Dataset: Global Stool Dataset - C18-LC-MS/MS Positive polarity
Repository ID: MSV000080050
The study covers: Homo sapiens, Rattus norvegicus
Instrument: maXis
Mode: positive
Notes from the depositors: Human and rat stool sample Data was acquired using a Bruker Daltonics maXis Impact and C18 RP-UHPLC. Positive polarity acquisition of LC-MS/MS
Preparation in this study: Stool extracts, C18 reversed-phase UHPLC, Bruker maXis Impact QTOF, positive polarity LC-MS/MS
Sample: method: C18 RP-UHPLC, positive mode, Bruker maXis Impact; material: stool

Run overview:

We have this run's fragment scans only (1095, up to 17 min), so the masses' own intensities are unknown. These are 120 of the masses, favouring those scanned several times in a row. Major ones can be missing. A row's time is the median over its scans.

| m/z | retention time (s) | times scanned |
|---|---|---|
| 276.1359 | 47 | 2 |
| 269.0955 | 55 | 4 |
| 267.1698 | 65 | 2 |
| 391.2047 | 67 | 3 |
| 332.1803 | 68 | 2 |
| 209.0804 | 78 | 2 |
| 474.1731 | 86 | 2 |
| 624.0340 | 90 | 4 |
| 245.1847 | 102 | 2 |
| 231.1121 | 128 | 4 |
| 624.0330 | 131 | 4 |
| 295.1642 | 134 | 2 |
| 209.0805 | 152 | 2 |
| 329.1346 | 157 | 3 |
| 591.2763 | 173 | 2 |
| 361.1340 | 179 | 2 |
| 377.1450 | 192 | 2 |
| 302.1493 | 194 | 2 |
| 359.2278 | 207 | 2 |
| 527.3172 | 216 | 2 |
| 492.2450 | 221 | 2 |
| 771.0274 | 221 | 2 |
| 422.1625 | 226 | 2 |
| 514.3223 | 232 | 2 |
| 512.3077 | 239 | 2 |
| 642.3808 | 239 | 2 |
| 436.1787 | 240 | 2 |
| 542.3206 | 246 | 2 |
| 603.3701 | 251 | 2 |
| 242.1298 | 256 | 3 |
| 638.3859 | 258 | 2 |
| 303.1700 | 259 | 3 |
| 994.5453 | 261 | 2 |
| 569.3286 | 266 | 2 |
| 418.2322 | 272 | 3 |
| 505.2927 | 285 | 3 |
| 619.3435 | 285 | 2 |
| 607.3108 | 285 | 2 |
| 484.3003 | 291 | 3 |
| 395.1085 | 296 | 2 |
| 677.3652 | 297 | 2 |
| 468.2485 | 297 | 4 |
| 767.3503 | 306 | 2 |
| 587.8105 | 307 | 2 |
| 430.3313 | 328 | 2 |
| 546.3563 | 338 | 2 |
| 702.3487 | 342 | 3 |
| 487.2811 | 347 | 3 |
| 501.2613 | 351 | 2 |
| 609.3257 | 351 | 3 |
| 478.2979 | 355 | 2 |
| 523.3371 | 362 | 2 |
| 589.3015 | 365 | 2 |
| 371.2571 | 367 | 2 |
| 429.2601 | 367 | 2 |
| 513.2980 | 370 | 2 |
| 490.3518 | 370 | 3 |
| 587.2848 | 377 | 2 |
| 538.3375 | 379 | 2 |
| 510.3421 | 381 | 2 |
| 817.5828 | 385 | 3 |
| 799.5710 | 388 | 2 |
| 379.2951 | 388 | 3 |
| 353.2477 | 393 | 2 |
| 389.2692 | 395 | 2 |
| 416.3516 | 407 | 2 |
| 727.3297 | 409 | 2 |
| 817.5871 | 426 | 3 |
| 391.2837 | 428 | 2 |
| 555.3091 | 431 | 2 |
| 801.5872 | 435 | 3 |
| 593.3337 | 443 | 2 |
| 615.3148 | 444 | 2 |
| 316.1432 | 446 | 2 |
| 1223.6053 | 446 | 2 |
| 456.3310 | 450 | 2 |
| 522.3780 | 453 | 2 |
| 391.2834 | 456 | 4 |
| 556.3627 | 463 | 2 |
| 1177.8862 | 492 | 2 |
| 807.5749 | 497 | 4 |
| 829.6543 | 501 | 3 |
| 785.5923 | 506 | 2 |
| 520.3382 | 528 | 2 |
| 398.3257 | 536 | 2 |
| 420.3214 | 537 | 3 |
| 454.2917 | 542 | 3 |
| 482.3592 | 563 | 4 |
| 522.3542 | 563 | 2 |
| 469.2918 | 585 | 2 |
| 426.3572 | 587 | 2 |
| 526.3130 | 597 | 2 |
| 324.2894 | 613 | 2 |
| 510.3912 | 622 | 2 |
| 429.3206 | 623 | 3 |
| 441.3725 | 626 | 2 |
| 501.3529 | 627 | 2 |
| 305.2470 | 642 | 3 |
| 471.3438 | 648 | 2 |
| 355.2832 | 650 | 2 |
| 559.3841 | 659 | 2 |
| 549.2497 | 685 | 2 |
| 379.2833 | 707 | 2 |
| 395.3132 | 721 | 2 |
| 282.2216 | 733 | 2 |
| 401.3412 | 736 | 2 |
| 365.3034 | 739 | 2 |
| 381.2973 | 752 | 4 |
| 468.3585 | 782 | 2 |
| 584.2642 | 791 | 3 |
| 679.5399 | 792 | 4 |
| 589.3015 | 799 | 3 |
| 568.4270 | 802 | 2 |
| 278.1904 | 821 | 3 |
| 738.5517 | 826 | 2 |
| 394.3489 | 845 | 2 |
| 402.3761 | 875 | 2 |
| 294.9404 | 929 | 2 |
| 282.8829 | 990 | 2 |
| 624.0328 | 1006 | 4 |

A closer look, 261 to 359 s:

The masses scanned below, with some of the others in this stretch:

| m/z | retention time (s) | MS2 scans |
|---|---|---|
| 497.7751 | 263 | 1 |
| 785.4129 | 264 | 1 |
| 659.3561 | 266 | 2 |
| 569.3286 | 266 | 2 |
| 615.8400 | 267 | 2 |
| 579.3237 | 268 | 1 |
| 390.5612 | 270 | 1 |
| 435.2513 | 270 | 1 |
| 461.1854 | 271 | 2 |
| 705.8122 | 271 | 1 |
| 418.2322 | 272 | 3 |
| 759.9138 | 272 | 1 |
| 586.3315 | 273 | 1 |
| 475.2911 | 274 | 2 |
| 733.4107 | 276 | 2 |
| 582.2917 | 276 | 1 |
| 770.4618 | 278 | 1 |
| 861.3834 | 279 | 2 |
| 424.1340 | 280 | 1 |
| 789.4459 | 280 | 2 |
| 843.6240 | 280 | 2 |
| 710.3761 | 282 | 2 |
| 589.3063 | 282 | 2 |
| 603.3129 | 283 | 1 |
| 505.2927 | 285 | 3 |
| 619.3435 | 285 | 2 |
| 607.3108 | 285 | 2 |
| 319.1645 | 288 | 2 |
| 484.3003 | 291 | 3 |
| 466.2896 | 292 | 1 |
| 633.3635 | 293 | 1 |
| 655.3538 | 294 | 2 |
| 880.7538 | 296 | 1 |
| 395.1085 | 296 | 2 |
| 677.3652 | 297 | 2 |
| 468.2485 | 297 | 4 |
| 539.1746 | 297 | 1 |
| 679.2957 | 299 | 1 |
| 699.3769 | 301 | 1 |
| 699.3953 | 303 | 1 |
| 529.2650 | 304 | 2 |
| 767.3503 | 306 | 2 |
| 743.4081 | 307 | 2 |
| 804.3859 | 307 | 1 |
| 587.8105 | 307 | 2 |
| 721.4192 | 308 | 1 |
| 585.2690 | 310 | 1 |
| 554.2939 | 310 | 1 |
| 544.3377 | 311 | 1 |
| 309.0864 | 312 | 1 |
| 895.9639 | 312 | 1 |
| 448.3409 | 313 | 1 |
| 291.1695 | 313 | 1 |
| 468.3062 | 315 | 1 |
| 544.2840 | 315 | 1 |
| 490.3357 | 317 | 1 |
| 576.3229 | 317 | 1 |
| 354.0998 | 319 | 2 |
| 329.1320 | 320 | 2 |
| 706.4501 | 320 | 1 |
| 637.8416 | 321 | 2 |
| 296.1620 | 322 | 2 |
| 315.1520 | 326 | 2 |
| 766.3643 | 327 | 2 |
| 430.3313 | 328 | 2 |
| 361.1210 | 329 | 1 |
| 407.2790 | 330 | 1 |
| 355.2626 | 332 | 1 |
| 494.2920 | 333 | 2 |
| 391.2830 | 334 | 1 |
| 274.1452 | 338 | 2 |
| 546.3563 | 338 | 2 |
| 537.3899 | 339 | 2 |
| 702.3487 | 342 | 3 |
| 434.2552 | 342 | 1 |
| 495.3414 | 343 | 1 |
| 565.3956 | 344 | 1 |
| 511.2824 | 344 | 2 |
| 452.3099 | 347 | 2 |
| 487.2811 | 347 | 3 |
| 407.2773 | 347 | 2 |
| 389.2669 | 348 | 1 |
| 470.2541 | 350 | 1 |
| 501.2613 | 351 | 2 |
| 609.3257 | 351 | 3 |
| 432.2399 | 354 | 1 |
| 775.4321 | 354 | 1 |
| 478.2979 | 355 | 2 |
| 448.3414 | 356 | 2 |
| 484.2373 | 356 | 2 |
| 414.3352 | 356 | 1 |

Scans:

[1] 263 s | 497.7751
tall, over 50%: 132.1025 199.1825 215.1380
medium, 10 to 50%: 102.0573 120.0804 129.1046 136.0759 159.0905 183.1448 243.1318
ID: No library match. No confident formula. By mass alone: 159.0905 C10H11N2+, 136.0759 C8H10NO+, 132.1025 C6H14NO2+, 120.0804 C8H10N+. Possible markers: 159.0905 (tryptophan immonium), 136.0759 (tyrosine immonium), 120.0804 (phenylalanine immonium).

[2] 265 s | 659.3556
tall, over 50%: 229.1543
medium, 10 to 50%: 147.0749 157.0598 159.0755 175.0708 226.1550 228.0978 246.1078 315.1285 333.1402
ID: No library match. No confident formula. By mass alone: 159.0755 C6H11N2O3+, 157.0598 C6H9N2O3+, 147.0749 C5H11N2O3+.

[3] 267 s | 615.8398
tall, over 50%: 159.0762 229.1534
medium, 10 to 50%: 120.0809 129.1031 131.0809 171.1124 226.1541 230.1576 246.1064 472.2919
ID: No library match. No confident formula. By mass alone: 131.0809 C5H11N2O2+, 120.0809 C8H10N+. Possible markers: 120.0809 (phenylalanine immonium).

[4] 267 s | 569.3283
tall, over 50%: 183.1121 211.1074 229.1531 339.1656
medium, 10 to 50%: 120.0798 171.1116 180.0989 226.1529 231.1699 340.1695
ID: C26H45N6O8+; most likely C26H44N6O8 as [M+H]+. No structure assigned. A better scan would help confirm this. Confidence 0.91.
Chance of each structure for C26H44N6O8 [M+H]+: CCC(C)C(NC(=O)C(CCC(N)=O)NC(=O)C(NC(=O)C1CCC(=O)N1)C(C)C)C(=O)NC(C(=O)O)C(C)C (in silico), p=7%; CC(C)CC(NC(=O)C(CCC(N)=O)NC(=O)C(NC(=O)C1CCC(=O)N1)C(C)C)C(=O)NC(C(=O)O)C(C)C (in silico), p=3%; not listed, p=90%

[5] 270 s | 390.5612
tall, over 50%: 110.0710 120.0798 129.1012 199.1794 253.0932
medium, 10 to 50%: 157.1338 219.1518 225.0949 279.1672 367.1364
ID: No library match. No confident formula. By mass alone: 157.1338 C8H17N2O+, 120.0798 C8H10N+. Possible markers: 120.0798 (phenylalanine immonium).

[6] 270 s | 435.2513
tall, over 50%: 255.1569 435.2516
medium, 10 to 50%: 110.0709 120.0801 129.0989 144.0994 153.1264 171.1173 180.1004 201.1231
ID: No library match. No confident formula. By mass alone: 171.1173 C13H15+, 120.0801 C8H10N+. Possible markers: 120.0801 (phenylalanine immonium).

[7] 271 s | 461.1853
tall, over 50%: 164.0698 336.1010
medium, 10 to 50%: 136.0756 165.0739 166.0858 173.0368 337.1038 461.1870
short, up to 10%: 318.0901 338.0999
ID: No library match. Formula candidates: C22H29N4O5S+ 0.17. By mass alone: 136.0756 C8H10NO+. Possible markers: 136.0756 (tyrosine immonium).

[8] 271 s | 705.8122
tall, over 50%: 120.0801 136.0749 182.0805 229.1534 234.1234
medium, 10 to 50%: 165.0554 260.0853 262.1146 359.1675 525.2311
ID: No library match. No confident formula. By mass alone: 120.0801 C8H10N+. Possible markers: 120.0801 (phenylalanine immonium).

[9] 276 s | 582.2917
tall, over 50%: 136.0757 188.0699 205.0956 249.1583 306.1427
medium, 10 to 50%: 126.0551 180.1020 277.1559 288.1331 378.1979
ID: Fragment formulas: 306.1427 C15H20N3O4+, 205.0956 C11H13N2O2+, 188.0699 C11H10NO2+, 136.0757 C8H10NO+. Ion formula probably C30H40N5O7+. Confidence 0.64.

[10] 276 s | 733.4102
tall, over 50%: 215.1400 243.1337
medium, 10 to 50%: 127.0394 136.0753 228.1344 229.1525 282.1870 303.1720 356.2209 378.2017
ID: C36H57N6O10+; most likely C36H56N6O10 as [M+H]+. No structure assigned. A better scan would help confirm this. Confidence 0.81.

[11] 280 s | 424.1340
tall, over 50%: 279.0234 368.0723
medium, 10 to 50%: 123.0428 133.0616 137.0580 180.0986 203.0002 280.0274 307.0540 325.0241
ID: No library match. No confident formula. Precursor loses C4H8 to 368.0723.

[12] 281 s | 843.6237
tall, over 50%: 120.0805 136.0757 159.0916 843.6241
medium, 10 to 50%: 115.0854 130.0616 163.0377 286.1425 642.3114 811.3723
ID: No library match. No confident formula. By mass alone: 136.0757 C8H10NO+, 120.0805 C8H10N+, 115.0854 C5H11N2O+. Possible markers: 136.0757 (tyrosine immonium), 120.0805 (phenylalanine immonium).

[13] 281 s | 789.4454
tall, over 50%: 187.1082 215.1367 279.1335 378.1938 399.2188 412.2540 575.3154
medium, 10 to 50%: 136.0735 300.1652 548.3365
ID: C38H61N8O10+; most likely C38H60N8O10 as [M+H]+. No structure assigned. A better scan would help confirm this. Confidence 0.74.

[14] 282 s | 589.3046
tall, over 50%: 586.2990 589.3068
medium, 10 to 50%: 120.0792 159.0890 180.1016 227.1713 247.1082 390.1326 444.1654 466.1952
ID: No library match. No confident formula.

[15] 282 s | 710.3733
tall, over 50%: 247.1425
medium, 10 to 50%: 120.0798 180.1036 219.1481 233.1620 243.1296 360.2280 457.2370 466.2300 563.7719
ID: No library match. No confident formula. By mass alone: 120.0798 C8H10N+. Possible markers: 120.0798 (phenylalanine immonium).

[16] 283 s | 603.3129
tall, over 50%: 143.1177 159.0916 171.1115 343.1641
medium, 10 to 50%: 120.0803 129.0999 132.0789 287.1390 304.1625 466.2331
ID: C29H43N6O8+; most likely C29H42N6O8 as [M+H]+. No structure assigned. Confidence 0.92. Class: Polypeptides. A better scan would help confirm this.

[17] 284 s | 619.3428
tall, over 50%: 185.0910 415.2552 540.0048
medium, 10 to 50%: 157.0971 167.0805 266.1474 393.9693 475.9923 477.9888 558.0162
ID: Fragment formulas: 185.0910 C8H13N2O3+, 167.0805 C8H11N2O2+, 157.0971 C7H13N2O2+. C30H47N6O8+; most likely C30H46N6O8 as [M+H]+. No structure assigned.

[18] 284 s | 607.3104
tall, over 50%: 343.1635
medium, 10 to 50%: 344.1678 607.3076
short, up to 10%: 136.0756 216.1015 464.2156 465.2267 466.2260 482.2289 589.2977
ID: Peaks explained: 589.2977 C33H41N4O6+, 465.2267 C28H33O6+, 343.1635 C19H23N2O4+. Ion formula probably C33H43N4O7+. Confidence 0.55.

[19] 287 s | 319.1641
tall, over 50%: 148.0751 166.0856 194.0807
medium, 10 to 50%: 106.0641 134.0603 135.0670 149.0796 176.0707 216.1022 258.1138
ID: Peaks explained: 194.0807 C10H12NO3+, 176.0707 C10H10NO2+, 166.0856 C9H12NO2+, 148.0751 C9H10NO+, 134.0603 C8H8NO+, 106.0641 C7H8N+. C17H23N2O4+; most likely C17H22N2O4 as [M+H]+. No structure assigned. Confidence 0.85.

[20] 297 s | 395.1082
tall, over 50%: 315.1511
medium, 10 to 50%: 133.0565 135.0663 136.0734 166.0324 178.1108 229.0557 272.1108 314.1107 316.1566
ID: Fragment formulas: 315.1511 C18H23N2OS+, 272.1108 C16H18NOS+, 229.0557 C7H17O4S2+, 166.0324 C8H8NOS+. Ion formula probably C18H23N2O4S2+. Confidence 0.61.
Chance of each structure for C18H22N2O4S2 [M+H]+: Cc1ccc(Sc2cc(OS(=O)(=O)O)ccc2N2CCNCC2)c(C)c1 (in silico), p=20%; not listed, p=80%

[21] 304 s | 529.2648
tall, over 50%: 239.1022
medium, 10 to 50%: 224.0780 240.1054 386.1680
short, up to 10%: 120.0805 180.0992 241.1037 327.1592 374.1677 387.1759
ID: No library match. Formula candidates: C27H37N4O7+ 0.18. By mass alone: 120.0805 C8H10N+.

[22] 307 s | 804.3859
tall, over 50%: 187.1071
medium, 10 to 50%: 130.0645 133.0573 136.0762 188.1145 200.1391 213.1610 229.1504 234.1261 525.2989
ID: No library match. No confident formula. By mass alone: 136.0762 C8H10NO+, 130.0645 C9H8N+. Possible markers: 136.0762 (tyrosine immonium).

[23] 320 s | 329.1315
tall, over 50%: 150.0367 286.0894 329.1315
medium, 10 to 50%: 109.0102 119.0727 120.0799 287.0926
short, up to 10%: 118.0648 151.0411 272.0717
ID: Assigned ions: 286.0894 C16H16NO2S+, 150.0367 C8H8NS+, 120.0799 C8H10N+, 109.0102 C6H5S+. [M+H]+ of C18H20N2O2S, probably 3-methyl-4-(2-piperazin-1-ylphenyl)sulfanylbenzoic acid, Cc1cc(C(=O)O)ccc1Sc1ccccc1N1CCNCC1. Confidence 0.73.
Chance of each structure for C18H20N2O2S [M+H]+: 3-methyl-4-(2-piperazin-1-ylphenyl)sulfanylbenzoic acid, Cc1cc(C(=O)O)ccc1Sc1ccccc1N1CCNCC1, p=73%; not listed, p=27%

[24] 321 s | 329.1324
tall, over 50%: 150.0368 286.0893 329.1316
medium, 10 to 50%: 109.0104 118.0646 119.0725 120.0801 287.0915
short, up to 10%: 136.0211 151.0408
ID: Fragment formulas: 286.0893 C16H16NO2S+, 150.0368 C8H8NS+. [M+H]+ of C18H20N2O2S, probably 3-methyl-4-(2-piperazin-1-ylphenyl)sulfanylbenzoic acid, Cc1cc(C(=O)O)ccc1Sc1ccccc1N1CCNCC1. Confidence 0.73.
Chance of each structure for C18H20N2O2S [M+H]+: 3-methyl-4-(2-piperazin-1-ylphenyl)sulfanylbenzoic acid, Cc1cc(C(=O)O)ccc1Sc1ccccc1N1CCNCC1, p=73%; not listed, p=27%

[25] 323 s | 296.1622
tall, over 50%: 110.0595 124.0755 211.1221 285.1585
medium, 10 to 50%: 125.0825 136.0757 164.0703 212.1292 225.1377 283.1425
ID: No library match. No confident formula. By mass alone: 136.0757 C8H10NO+, 124.0755 C7H10NO+. Possible markers: 136.0757 (tyrosine immonium).

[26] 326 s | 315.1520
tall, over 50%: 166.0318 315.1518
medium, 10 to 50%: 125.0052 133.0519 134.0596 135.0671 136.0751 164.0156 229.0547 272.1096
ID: Peaks explained: 272.1096 C16H18NOS+, 166.0318 C8H8NOS+, 136.0751 C8H10NO+, 125.0052 C6H5OS+. Tentatively 3-(2,4-dimethylphenyl)sulfanyl-4-piperazin-1-ylphenol, Cc1ccc(Sc2cc(O)ccc2N2CCNCC2)c(C)c1 or a related isomer (C18H22N2OS, [M+H]+). Confidence 0.52. Class: Diazinanes.

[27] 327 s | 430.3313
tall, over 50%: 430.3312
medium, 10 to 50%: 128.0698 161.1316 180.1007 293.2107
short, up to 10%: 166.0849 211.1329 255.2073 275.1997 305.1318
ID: Fragment formulas: 180.1007 C10H14NO2+, 161.1316 C12H17+, 128.0698 C6H10NO2+. Ion formula probably C27H44NO3+.

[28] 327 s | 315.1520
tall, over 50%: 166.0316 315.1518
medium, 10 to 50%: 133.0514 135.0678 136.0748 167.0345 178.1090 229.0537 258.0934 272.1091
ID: Fragment formulas: 272.1091 C16H18NOS+, 166.0316 C8H8NOS+, 136.0748 C8H10NO+. Tentatively 3-(2,4-dimethylphenyl)sulfanyl-4-piperazin-1-ylphenol, Cc1ccc(Sc2cc(O)ccc2N2CCNCC2)c(C)c1 or a related isomer (C18H22N2OS, [M+H]+). Confidence 0.52. Class: Diazinanes.

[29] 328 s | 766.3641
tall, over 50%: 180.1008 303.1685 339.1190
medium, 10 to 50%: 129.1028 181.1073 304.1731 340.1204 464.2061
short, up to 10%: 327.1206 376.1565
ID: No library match. No confident formula. By mass alone: 129.1028 C6H13N2O+.

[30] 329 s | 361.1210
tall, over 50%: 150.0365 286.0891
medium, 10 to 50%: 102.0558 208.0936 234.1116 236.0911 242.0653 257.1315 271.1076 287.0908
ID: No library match. No confident formula. Precursor loses C2H5NO2 to 286.0891.

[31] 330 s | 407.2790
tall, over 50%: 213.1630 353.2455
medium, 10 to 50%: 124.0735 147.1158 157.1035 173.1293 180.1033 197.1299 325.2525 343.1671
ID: Fragment formulas: 353.2455 C24H33O2+, 325.2525 C23H33O+, 213.1630 C16H21+. Ion formula C24H39O5+; adduct and structure open. Some main peaks are unassigned, so the spectrum may be mixed.

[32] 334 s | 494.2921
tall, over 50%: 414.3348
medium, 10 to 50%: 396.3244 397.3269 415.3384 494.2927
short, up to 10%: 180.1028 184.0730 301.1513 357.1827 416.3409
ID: Fragments: 414.3348 C27H44NO2+, 396.3244 C27H42NO+. C27H44NO5S+; most likely C27H43NO5S as [M+H]+. No structure assigned. Confidence 0.76.

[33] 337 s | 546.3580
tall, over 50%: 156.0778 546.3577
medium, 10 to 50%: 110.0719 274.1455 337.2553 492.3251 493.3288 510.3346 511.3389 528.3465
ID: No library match. Formula candidates: C28H53NO7P+ 0.35. Precursor loses H2O to 528.3465, 2 H2O to 510.3346, 3 H2O to 492.3251.

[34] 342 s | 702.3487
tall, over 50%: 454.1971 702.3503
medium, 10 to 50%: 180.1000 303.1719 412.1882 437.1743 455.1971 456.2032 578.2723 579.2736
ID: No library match. Formula candidates: C41H47F3N3O4+ 0.83. If right, neutral C41H46F3N3O4, [M+H]+. Under C41H47F3N3O4+: assigned product ions: 437.1743 C29H25O4+, 180.1000 C8H13F3N+.

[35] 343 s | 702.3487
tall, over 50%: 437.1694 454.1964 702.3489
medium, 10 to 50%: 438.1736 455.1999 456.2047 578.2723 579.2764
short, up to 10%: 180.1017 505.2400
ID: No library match. Formula candidates: C37H52NO12+ 0.14.

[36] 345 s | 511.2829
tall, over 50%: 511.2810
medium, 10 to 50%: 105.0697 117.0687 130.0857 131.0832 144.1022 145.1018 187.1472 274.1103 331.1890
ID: C26H43N2O6S+; most likely C26H42N2O6S as [M+H]+. No structure assigned. A better scan would help confirm this. Confidence 0.71.
Chance of each structure for C26H42N2O6S [M+H]+: Leukotriene d4 methyl ester, CCCCCC=CCC=CC=CC=CC(SCC(N)C(=O)NCC(=O)O)C(O)CCCC(=O)OC, p=25%; not listed, p=75%

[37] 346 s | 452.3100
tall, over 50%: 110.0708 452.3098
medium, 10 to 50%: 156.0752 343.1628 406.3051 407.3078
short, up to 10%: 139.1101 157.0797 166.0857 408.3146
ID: C24H42N3O5+; most likely C24H41N3O5 as [M+H]+. No structure assigned. Confidence 0.76.
Chance of each structure for C24H41N3O5 [M+H]+: O=C(O)CCCCCCCCCCCCCCCCC(=O)NC(Cc1cnc[nH]1)C(=O)O (in silico), p=12%; not listed, p=88%

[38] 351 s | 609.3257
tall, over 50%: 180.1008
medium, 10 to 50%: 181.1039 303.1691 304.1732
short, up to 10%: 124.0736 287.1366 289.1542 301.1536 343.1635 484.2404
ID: C33H45N4O7+; most likely C33H44N4O7 as [M+H]+. No structure assigned. Confidence 0.84. Class: Tetrapyrroles and derivatives.

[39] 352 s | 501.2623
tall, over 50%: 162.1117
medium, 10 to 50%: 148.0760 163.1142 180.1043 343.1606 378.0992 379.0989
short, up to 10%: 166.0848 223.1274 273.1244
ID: Ion formula probably C27H42NaO5S+. Another ion of the same compound would help confirm this. Some main peaks are unassigned, so the spectrum may be mixed.

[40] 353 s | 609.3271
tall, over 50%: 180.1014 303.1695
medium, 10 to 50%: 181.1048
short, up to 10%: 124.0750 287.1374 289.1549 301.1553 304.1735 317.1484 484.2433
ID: Assigned ions: 303.1695 C17H23N2O3+, 180.1014 C10H14NO2+. C33H45N4O7+; most likely C33H44N4O7 as [M+H]+. No structure assigned. Confidence 0.85.

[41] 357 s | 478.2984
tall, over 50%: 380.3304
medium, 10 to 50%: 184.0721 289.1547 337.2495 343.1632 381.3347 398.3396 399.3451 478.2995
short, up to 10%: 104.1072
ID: Assigned ions: 398.3396 C27H44NO+, 380.3304 C27H42N+, 337.2495 C24H33O+. Ion formula probably C27H44NO4S+. Confidence 0.52.

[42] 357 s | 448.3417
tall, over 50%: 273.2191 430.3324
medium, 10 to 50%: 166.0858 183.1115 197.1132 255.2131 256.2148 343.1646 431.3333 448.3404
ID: Assigned ions: 430.3324 C27H44NO3+, 273.2191 C19H29O+, 166.0858 C9H12NO2+. Ion formula C27H46NO4+; adduct and structure open.

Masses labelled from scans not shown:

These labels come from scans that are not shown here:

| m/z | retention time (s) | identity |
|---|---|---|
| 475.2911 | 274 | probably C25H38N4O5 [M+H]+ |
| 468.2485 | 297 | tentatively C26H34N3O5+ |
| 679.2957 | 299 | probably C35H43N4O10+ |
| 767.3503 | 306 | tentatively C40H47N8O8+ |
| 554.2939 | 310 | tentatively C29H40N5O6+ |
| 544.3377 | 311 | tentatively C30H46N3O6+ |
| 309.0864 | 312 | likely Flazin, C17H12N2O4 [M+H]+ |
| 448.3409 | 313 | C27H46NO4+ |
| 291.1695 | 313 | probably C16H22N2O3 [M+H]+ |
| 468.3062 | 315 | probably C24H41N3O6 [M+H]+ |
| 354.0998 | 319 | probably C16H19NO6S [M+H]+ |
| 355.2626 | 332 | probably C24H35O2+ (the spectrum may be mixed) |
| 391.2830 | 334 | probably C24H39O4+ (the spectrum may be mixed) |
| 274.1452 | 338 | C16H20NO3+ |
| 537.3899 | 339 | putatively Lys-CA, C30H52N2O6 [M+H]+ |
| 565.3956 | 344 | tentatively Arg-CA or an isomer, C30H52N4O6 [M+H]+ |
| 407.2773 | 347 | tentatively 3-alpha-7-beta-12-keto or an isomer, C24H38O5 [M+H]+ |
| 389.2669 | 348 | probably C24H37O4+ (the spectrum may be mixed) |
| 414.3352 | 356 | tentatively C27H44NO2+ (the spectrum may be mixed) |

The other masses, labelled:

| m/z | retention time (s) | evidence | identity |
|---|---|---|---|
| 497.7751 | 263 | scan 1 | no label |
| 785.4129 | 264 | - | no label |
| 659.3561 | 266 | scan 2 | no label |
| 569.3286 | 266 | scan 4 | probably C26H44N6O8 [M+H]+ |
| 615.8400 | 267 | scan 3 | no label |
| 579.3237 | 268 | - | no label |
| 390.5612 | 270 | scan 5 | no label |
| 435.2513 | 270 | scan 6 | no label |
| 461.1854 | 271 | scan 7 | no label |
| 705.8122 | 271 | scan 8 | no label |
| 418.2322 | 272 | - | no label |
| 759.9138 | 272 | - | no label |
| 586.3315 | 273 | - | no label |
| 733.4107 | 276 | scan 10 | probably C36H56N6O10 [M+H]+ |
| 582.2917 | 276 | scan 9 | tentatively C30H40N5O7+ |
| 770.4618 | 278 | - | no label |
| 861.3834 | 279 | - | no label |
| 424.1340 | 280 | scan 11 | no label |
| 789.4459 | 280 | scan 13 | probably C38H60N8O10 [M+H]+ |
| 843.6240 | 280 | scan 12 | no label |
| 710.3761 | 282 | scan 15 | no label |
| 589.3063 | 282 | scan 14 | no label |
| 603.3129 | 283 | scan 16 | probably C29H42N6O8 [M+H]+ |
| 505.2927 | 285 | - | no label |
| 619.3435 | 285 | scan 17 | probably C30H46N6O8 [M+H]+ |
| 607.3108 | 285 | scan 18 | tentatively C33H43N4O7+ |
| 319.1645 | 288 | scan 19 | probably C17H22N2O4 [M+H]+ |
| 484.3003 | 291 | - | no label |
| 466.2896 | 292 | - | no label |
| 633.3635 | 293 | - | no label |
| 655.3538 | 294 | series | likely an ethoxylated polymer, one of a series 44.026 Da apart in neutral mass |
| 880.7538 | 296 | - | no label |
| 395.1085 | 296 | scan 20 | tentatively C18H23N2O4S2+ |
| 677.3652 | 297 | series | likely an ethoxylated polymer, one of a series 44.026 Da apart in neutral mass |
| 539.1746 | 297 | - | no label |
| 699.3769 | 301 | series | likely an ethoxylated polymer, one of a series 44.026 Da apart in neutral mass |
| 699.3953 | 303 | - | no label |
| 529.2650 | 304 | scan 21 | no label |
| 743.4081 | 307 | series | likely an ethoxylated polymer, one of a series 44.026 Da apart in neutral mass |
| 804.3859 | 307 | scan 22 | no label |
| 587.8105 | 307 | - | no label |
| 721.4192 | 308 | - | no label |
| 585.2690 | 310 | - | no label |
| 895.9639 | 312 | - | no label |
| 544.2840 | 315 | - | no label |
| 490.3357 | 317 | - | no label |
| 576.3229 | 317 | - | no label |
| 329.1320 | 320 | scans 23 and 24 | likely 3-methyl-4-(2-piperazin-1-ylphenyl)sulfanylbenzoic acid, C18H20N2O2S [M+H]+ |
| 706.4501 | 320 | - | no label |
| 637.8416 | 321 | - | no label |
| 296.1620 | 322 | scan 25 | no label |
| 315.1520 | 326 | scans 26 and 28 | tentatively 3-(2,4-dimethylphenyl)sulfanyl-4-piperazin-1-ylphenol or an isomer, C18H22N2OS [M+H]+ |
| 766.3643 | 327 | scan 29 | no label |
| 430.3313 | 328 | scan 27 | tentatively C27H44NO3+ |
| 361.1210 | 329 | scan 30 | no label |
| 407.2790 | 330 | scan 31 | probably C24H39O5+ (the spectrum may be mixed) |
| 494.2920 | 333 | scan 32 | probably C27H43NO5S [M+H]+ |
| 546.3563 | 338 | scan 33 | no label |
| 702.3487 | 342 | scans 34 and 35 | no label |
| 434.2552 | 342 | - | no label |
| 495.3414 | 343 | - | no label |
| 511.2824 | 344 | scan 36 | probably C26H42N2O6S [M+H]+ |
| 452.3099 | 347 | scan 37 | probably C24H41N3O5 [M+H]+ |
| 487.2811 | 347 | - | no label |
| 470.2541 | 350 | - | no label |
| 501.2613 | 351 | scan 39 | tentatively C27H42NaO5S+ (the spectrum may be mixed) |
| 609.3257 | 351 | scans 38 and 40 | probably C33H44N4O7 [M+H]+ |
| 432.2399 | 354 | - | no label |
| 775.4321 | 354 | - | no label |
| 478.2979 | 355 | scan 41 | tentatively C27H44NO4S+ |
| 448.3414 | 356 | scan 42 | probably C27H46NO4+ |
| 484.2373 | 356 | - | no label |